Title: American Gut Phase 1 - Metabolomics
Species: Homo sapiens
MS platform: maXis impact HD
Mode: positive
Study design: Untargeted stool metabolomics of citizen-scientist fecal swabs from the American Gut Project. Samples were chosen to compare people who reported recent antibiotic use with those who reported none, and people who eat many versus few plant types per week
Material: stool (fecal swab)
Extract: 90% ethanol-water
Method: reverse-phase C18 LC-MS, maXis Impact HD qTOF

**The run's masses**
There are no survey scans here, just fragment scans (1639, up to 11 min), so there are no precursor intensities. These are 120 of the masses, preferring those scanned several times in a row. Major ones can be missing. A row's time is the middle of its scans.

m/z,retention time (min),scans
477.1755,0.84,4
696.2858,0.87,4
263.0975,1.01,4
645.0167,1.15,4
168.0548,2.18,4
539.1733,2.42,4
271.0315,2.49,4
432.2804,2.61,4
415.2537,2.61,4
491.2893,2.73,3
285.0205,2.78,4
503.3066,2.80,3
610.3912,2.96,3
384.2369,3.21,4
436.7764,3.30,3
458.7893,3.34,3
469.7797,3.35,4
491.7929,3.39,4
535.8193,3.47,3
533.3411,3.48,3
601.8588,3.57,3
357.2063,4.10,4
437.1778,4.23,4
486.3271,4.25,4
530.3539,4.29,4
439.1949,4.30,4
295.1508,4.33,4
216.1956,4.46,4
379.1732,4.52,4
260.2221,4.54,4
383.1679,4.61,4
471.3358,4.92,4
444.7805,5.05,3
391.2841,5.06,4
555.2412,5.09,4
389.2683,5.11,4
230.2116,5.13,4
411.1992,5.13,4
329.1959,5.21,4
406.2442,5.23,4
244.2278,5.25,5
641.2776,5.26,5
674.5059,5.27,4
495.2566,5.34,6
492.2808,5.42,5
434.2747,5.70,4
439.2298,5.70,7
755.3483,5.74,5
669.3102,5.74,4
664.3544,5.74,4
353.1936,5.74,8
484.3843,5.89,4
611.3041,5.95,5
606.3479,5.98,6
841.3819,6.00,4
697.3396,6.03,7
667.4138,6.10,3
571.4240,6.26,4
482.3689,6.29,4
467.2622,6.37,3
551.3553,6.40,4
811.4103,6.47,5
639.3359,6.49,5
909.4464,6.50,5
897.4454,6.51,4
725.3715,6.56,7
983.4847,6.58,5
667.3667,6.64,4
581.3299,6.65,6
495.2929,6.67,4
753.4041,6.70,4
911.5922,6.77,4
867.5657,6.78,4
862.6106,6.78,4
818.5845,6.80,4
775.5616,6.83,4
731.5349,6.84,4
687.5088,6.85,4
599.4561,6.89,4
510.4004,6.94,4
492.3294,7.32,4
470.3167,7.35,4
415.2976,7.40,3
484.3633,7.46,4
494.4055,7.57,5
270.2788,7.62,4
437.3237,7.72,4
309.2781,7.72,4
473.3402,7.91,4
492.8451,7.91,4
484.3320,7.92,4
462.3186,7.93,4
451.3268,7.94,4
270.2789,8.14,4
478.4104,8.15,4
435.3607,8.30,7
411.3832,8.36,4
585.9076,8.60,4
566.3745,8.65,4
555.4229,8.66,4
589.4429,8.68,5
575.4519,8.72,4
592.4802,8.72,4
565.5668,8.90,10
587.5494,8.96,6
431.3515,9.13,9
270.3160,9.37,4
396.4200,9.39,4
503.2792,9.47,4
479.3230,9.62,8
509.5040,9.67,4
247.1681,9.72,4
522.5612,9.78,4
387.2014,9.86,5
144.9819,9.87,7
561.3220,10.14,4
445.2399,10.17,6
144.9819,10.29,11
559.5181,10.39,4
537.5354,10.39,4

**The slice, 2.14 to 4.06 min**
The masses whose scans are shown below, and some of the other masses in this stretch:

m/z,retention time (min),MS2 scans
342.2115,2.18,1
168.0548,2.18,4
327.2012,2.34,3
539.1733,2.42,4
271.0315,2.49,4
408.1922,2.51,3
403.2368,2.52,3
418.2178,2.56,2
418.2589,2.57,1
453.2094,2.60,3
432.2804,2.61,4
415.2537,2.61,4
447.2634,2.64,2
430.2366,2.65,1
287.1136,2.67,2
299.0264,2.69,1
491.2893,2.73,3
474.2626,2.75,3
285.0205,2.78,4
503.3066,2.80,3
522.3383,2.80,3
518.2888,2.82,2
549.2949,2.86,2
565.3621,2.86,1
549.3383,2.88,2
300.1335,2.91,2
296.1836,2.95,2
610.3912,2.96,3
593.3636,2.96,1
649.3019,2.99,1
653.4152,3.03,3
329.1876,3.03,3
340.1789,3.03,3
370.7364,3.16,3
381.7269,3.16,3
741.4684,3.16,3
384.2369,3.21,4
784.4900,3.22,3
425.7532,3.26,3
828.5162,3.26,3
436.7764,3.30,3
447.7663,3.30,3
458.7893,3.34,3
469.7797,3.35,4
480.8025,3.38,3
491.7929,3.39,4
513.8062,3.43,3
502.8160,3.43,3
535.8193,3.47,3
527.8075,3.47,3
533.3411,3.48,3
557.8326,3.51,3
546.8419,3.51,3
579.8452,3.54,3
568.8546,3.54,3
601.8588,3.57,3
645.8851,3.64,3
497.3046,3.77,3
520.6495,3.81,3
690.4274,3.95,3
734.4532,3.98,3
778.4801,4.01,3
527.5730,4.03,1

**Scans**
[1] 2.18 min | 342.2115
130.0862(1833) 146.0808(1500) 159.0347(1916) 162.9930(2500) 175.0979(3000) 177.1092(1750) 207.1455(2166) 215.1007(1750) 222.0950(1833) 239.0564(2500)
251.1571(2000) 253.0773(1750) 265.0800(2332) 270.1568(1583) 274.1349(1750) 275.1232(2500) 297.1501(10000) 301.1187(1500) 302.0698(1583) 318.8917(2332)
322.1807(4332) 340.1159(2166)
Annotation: Low-mass fragments fit 146.0808 C6H12NO3+, 130.0862 C6H12NO2+. Formula: undetermined. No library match.

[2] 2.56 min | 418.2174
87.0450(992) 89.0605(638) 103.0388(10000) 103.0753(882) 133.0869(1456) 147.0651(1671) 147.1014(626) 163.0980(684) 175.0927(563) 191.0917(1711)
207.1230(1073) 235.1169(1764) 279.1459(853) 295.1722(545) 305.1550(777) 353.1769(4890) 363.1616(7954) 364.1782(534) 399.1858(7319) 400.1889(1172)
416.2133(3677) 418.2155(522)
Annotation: Low-mass fragments fit 103.0753 C5H11O2+, 103.0388 C4H7O3+, 89.0605 C4H9O2+. Formula: undetermined. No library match.

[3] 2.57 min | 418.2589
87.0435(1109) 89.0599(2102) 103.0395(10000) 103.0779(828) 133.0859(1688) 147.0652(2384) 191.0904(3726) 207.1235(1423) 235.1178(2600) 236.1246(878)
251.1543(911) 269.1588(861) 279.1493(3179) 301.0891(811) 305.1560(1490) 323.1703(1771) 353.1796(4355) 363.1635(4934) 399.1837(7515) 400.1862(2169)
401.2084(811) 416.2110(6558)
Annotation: Low-mass fragments fit 103.0395 C4H7O3+, 89.0599 C4H9O2+, 87.0435 C4H7O2+. Possible markers: 89.0599 (polyethylene glycol unit). Formula: undetermined. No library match.

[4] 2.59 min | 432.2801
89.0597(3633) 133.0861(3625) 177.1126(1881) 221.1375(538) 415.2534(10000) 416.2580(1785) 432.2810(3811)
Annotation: Likely Nonaethylene glycol, OCCOCCOCCOCCOCCOCCOCCOCCOCCO (C18H38O10, [M+NH4]+). Confidence 0.87. Class: Organooxygen compounds.
Candidates for C18H38O10 [M+NH4]+, with the chance of each:
Nonaethylene glycol, OCCOCCOCCOCCOCCOCCOCCOCCOCCO, p=0.87
none of these, p=0.13
Assigned peaks:
89.0597 C4H9O2+
221.1375 C10H21O5+
415.2534 C18H39O10+ (loss of NH3)
432.2810 C18H42NO10+ (precursor)

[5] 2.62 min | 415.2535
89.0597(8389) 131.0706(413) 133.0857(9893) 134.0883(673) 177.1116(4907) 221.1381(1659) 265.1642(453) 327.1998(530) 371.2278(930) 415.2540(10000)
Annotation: Elutes with scan 4, and the two masses fit one molecule, C18H38O10, as [M+NH4]+ there and [M+H]+ here. [M+H]+ of Nonaethylene glycol (C18H38O10); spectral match. OCCOCCOCCOCCOCCOCCOCCOCCOCCO.
Assigned peaks:
89.0597 C4H9O2+
131.0706 C6H11O3+
221.1381 C10H21O5+
265.1642 C12H25O6+
327.1998 C14H31O8+ (loss of C4H8O2)
371.2278 C16H35O9+ (loss of C2H4O)
415.2540 C18H39O10+ (precursor)

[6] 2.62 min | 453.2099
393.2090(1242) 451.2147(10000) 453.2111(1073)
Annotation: Comes out with scan 4, and the two masses fit one molecule, C18H38O10, as [M+NH4]+ there and [M+K]+ here. The ion is then C18H38KO10+.

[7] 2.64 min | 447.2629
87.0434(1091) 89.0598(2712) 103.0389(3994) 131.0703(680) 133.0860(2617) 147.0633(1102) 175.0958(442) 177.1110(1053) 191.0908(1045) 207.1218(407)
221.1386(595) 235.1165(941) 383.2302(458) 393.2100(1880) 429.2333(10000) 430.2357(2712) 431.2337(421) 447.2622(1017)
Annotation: Low-mass fragments fit 131.0703 C6H11O3+, 103.0389 C4H7O3+, 89.0598 C4H9O2+, 87.0434 C4H7O2+. Possible markers: 89.0598 (polyethylene glycol unit). Formula: undetermined. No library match.

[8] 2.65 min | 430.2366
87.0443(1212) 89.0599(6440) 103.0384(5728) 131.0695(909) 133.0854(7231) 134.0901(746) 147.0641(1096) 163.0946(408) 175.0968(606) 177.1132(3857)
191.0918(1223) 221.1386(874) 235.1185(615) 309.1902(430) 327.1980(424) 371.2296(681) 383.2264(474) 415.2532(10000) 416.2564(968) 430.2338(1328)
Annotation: Low-mass fragments fit 103.0384 C4H7O3+, 89.0599 C4H9O2+, 87.0443 C4H7O2+. Possible markers: 89.0599 (polyethylene glycol unit). Formula: undetermined. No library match.

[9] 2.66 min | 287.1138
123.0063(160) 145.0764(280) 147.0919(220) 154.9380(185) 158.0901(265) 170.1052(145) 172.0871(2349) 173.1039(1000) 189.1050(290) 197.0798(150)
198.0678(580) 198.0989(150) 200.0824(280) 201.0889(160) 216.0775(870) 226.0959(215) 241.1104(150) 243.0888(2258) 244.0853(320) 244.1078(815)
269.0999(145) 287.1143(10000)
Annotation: Likely 10-(2-hydroxyethyl)-7,8-dimethylbenzo[g]pteridine-2,4-dione, Cc1cc2nc3c(=O)[nH]c(=O)nc-3n(CCO)c2cc1C (C14H14N4O3, [M+H]+). Confidence 0.74.
Candidates for C14H14N4O3 [M+H]+, with the chance of each:
10-(2-hydroxyethyl)-7,8-dimethylbenzo[g]pteridine-2,4-dione, Cc1cc2nc3c(=O)[nH]c(=O)nc-3n(CCO)c2cc1C, p=0.74
none of these, p=0.26
Assigned peaks:
145.0764 C9H9N2+
147.0919 C9H11N2+
172.0871 C10H10N3+
200.0824 C11H10N3O+ (loss of C3H5NO2)
226.0959 C13H12N3O+ (loss of CH3NO2)
244.1078 C13H14N3O2+ (loss of HNCO)
287.1143 C14H15N4O3+ (precursor)

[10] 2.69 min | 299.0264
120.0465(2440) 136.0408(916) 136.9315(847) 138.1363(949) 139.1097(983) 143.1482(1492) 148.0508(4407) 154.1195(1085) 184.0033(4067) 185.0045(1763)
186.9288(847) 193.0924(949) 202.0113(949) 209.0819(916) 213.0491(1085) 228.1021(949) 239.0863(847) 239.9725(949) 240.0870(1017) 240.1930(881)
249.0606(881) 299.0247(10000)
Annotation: Tentative composition C10H11N4O3S2+. This scan alone may not settle the call.

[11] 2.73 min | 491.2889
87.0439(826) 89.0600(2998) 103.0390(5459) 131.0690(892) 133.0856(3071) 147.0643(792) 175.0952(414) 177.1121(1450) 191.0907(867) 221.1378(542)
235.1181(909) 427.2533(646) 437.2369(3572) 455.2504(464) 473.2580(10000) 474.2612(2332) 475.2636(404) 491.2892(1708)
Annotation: Tentative composition C28H44O5P+. The call may need more than this one scan.

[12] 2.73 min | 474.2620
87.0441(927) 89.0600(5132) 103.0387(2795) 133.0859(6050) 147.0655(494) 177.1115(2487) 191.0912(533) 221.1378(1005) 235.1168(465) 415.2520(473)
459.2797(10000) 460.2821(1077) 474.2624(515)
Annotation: Low-mass fragments fit 103.0387 C4H7O3+, 89.0600 C4H9O2+, 87.0441 C4H7O2+. Possible markers: 89.0600 (polyethylene glycol unit). Formula: undetermined. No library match.

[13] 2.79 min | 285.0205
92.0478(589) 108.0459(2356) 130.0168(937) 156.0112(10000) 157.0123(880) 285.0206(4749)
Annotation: Likely Sulfachloropyridazine, Nc1ccc(S(=O)(=O)Nc2ccc(Cl)nn2)cc1 (C10H9ClN4O2S, [M+H]+). Confidence 0.89. Class: Benzene and substituted derivatives.
Candidates for C10H9ClN4O2S [M+H]+, with the chance of each:
Sulfachloropyridazine, Nc1ccc(S(=O)(=O)Nc2ccc(Cl)nn2)cc1, p=0.89
Sulfaclozine, Nc1ccc(S(=O)(=O)Nc2cncc(Cl)n2)cc1, p=0.04
none of these, p=0.07
Assigned peaks:
130.0168 C4H5ClN3+
156.0112 C6H6NO2S+
285.0206 C10H10ClN4O2S+ (precursor)

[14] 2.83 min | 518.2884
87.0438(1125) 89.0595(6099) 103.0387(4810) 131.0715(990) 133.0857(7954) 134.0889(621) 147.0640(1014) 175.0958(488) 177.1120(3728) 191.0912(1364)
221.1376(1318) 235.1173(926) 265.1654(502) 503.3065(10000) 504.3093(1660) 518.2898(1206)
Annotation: Low-mass fragments fit 103.0387 C4H7O3+, 89.0595 C4H9O2+, 87.0438 C4H7O2+. Possible markers: 89.0595 (polyethylene glycol unit). Formula: undetermined. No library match.

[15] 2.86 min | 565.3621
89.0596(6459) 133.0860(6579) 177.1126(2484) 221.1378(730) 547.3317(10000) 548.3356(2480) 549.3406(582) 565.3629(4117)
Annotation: Low-mass fragments fit 89.0596 C4H9O2+. Possible markers: 89.0596 (polyethylene glycol unit). Formula: undetermined. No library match.

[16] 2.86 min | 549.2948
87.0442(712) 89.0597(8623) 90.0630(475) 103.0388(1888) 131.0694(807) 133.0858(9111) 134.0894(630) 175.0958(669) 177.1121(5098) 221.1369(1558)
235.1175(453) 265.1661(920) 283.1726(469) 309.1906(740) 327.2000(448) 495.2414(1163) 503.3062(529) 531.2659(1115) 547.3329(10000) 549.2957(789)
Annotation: Low-mass fragments fit 103.0388 C4H7O3+, 89.0597 C4H9O2+, 87.0442 C4H7O2+. Possible markers: 89.0597 (polyethylene glycol unit). Formula: undetermined. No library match.

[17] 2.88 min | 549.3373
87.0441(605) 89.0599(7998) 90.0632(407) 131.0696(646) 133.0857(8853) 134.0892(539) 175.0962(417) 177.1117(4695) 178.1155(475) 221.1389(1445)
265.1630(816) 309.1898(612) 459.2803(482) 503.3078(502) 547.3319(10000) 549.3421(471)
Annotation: Low-mass fragments fit 89.0599 C4H9O2+, 87.0441 C4H7O2+. Possible markers: 89.0599 (polyethylene glycol unit). Formula: undetermined. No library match.

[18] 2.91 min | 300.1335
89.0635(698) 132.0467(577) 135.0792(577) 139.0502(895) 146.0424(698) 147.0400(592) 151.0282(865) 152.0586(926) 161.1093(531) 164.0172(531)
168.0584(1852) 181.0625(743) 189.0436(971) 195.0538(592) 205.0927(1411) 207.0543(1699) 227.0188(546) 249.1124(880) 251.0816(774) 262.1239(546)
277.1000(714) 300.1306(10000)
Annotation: Tentative composition C11H19ClN7O+. This scan alone may not settle the call.

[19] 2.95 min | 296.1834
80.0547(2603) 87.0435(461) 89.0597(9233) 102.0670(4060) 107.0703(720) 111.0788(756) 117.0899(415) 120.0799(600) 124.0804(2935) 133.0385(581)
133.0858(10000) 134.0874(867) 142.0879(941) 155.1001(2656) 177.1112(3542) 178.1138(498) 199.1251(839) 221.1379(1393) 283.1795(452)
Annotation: Low-mass fragments fit 120.0799 C8H10N+, 107.0703 C4H11O3+, 89.0597 C4H9O2+. Possible markers: 89.0597 (polyethylene glycol unit). Formula: undetermined. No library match.

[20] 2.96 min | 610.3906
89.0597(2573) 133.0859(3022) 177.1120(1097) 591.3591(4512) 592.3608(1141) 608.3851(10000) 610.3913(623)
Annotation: Low-mass fragments fit 89.0597 C4H9O2+. Possible markers: 89.0597 (polyethylene glycol unit). Formula: undetermined. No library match.

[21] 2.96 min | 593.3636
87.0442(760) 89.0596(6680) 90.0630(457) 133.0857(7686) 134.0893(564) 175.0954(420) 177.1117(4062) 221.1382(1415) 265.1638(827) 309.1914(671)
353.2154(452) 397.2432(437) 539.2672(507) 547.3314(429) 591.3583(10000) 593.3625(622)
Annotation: Low-mass fragments fit 89.0596 C4H9O2+, 87.0442 C4H7O2+. Possible markers: 89.0596 (polyethylene glycol unit). Formula: undetermined. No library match.

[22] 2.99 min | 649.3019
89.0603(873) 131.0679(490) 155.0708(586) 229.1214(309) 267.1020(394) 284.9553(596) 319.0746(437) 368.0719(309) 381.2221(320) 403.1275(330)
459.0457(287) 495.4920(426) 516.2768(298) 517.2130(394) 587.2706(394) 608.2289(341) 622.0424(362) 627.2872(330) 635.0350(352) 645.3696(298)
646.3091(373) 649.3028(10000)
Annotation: Low-mass fragments fit 155.0708 C8H11O3+, 89.0603 C4H9O2+. Possible markers: 89.0603 (polyethylene glycol unit). Formula: undetermined. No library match.

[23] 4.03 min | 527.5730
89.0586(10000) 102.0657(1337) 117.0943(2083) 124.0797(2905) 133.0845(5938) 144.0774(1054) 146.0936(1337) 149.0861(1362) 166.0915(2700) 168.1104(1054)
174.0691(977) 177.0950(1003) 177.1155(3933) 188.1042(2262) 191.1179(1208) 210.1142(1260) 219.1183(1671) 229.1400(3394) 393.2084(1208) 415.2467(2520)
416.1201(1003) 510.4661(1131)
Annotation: Low-mass fragments fit 102.0657 C3H8N3O+, 89.0586 C4H9O2+. Possible markers: 89.0586 (polyethylene glycol unit). Formula: undetermined. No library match.

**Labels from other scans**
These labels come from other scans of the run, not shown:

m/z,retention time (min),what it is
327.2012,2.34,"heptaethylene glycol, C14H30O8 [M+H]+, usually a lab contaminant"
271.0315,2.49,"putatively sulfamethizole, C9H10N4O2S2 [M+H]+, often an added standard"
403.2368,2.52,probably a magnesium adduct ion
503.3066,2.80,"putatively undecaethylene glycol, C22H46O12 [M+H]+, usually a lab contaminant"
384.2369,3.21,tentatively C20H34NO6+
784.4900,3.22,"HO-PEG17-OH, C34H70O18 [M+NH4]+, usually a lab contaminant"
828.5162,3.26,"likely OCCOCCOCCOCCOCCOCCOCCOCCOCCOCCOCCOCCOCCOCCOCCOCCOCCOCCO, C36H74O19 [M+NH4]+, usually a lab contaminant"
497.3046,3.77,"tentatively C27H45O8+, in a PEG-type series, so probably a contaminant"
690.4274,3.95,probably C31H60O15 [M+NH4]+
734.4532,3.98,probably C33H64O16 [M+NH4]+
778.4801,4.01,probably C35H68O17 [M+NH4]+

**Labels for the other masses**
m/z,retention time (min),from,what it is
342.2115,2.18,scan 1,unknown
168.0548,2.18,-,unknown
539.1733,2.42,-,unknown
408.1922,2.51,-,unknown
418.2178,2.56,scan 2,unknown
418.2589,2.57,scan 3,unknown
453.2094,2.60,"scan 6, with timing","probably [M+K]+ of the molecule that gives 415.2537 (putatively Nonaethylene glycol), usually a lab contaminant"
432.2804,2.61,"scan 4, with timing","probably [M+NH4]+ of the molecule that gives 415.2537 (putatively Nonaethylene glycol), usually a lab contaminant"
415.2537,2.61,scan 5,"putatively Nonaethylene glycol, C18H38O10 [M+H]+, usually a lab contaminant"
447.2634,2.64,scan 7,unknown
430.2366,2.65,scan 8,unknown
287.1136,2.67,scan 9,"likely 10-(2-hydroxyethyl)-7,8-dimethylbenzo[g]pteridine-2,4-dione, C14H14N4O3 [M+H]+"
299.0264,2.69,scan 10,tentatively C10H11N4O3S2+
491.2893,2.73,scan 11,tentatively C28H44O5P+
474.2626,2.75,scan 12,unknown
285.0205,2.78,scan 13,"likely Sulfachloropyridazine, C10H9ClN4O2S [M+H]+, often an added standard"
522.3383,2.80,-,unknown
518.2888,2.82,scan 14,unknown
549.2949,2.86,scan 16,unknown
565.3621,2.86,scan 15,unknown
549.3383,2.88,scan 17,unknown
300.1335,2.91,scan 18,tentatively C11H19ClN7O+
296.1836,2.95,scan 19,unknown
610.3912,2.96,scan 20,unknown
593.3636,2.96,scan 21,unknown
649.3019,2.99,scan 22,unknown
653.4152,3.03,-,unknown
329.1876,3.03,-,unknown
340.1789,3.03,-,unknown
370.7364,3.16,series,"likely a PEG-type polymer or detergent, one of a series with steps of C2H4O"
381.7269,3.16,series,"likely a PEG-type polymer or detergent, one of a series with steps of C2H4O"
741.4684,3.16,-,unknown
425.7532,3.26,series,"likely a PEG-type polymer or detergent, one of a series with steps of C2H4O"
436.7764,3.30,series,"likely a PEG-type polymer or detergent, one of a series with steps of C2H4O"
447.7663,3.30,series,"likely a PEG-type polymer or detergent, one of a series with steps of C2H4O"
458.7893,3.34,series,"likely a PEG-type polymer or detergent, one of a series with steps of C2H4O"
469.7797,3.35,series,"likely a PEG-type polymer or detergent, one of a series with steps of C2H4O"
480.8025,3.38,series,"likely a PEG-type polymer or detergent, one of a series with steps of C2H4O"
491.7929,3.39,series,"likely a PEG-type polymer or detergent, one of a series with steps of C2H4O"
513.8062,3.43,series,"likely a PEG-type polymer or detergent, one of a series with steps of C2H4O"
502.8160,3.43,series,"likely a PEG-type polymer or detergent, one of a series with steps of C2H4O"
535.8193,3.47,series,"likely a PEG-type polymer or detergent, one of a series with steps of C2H4O"
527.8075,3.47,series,"likely a PEG-type polymer or detergent, one of a series with steps of C2H4O"
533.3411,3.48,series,"likely a PEG-type polymer or detergent, one of a series with steps of C2H4O"
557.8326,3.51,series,"likely a PEG-type polymer or detergent, one of a series with steps of C2H4O"
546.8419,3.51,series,"likely a PEG-type polymer or detergent, one of a series with steps of C2H4O"
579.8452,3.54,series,"likely a PEG-type polymer or detergent, one of a series with steps of C2H4O"
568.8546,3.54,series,"likely a PEG-type polymer or detergent, one of a series with steps of C2H4O"
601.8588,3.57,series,"likely a PEG-type polymer or detergent, one of a series with steps of C2H4O"
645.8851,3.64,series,"likely a PEG-type polymer or detergent, one of a series with steps of C2H4O"
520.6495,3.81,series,"likely a PEG-type polymer or detergent, one of a series with steps of C2H4O"
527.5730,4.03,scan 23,unknown

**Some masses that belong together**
- At 2.61 min, 3 masses probably come from one molecule, putatively Nonaethylene glycol (C18H38O10), usually a lab contaminant: 415.2537 [M+H]+, 432.2804 [M+NH4]+ and 453.2094 [M+K]+.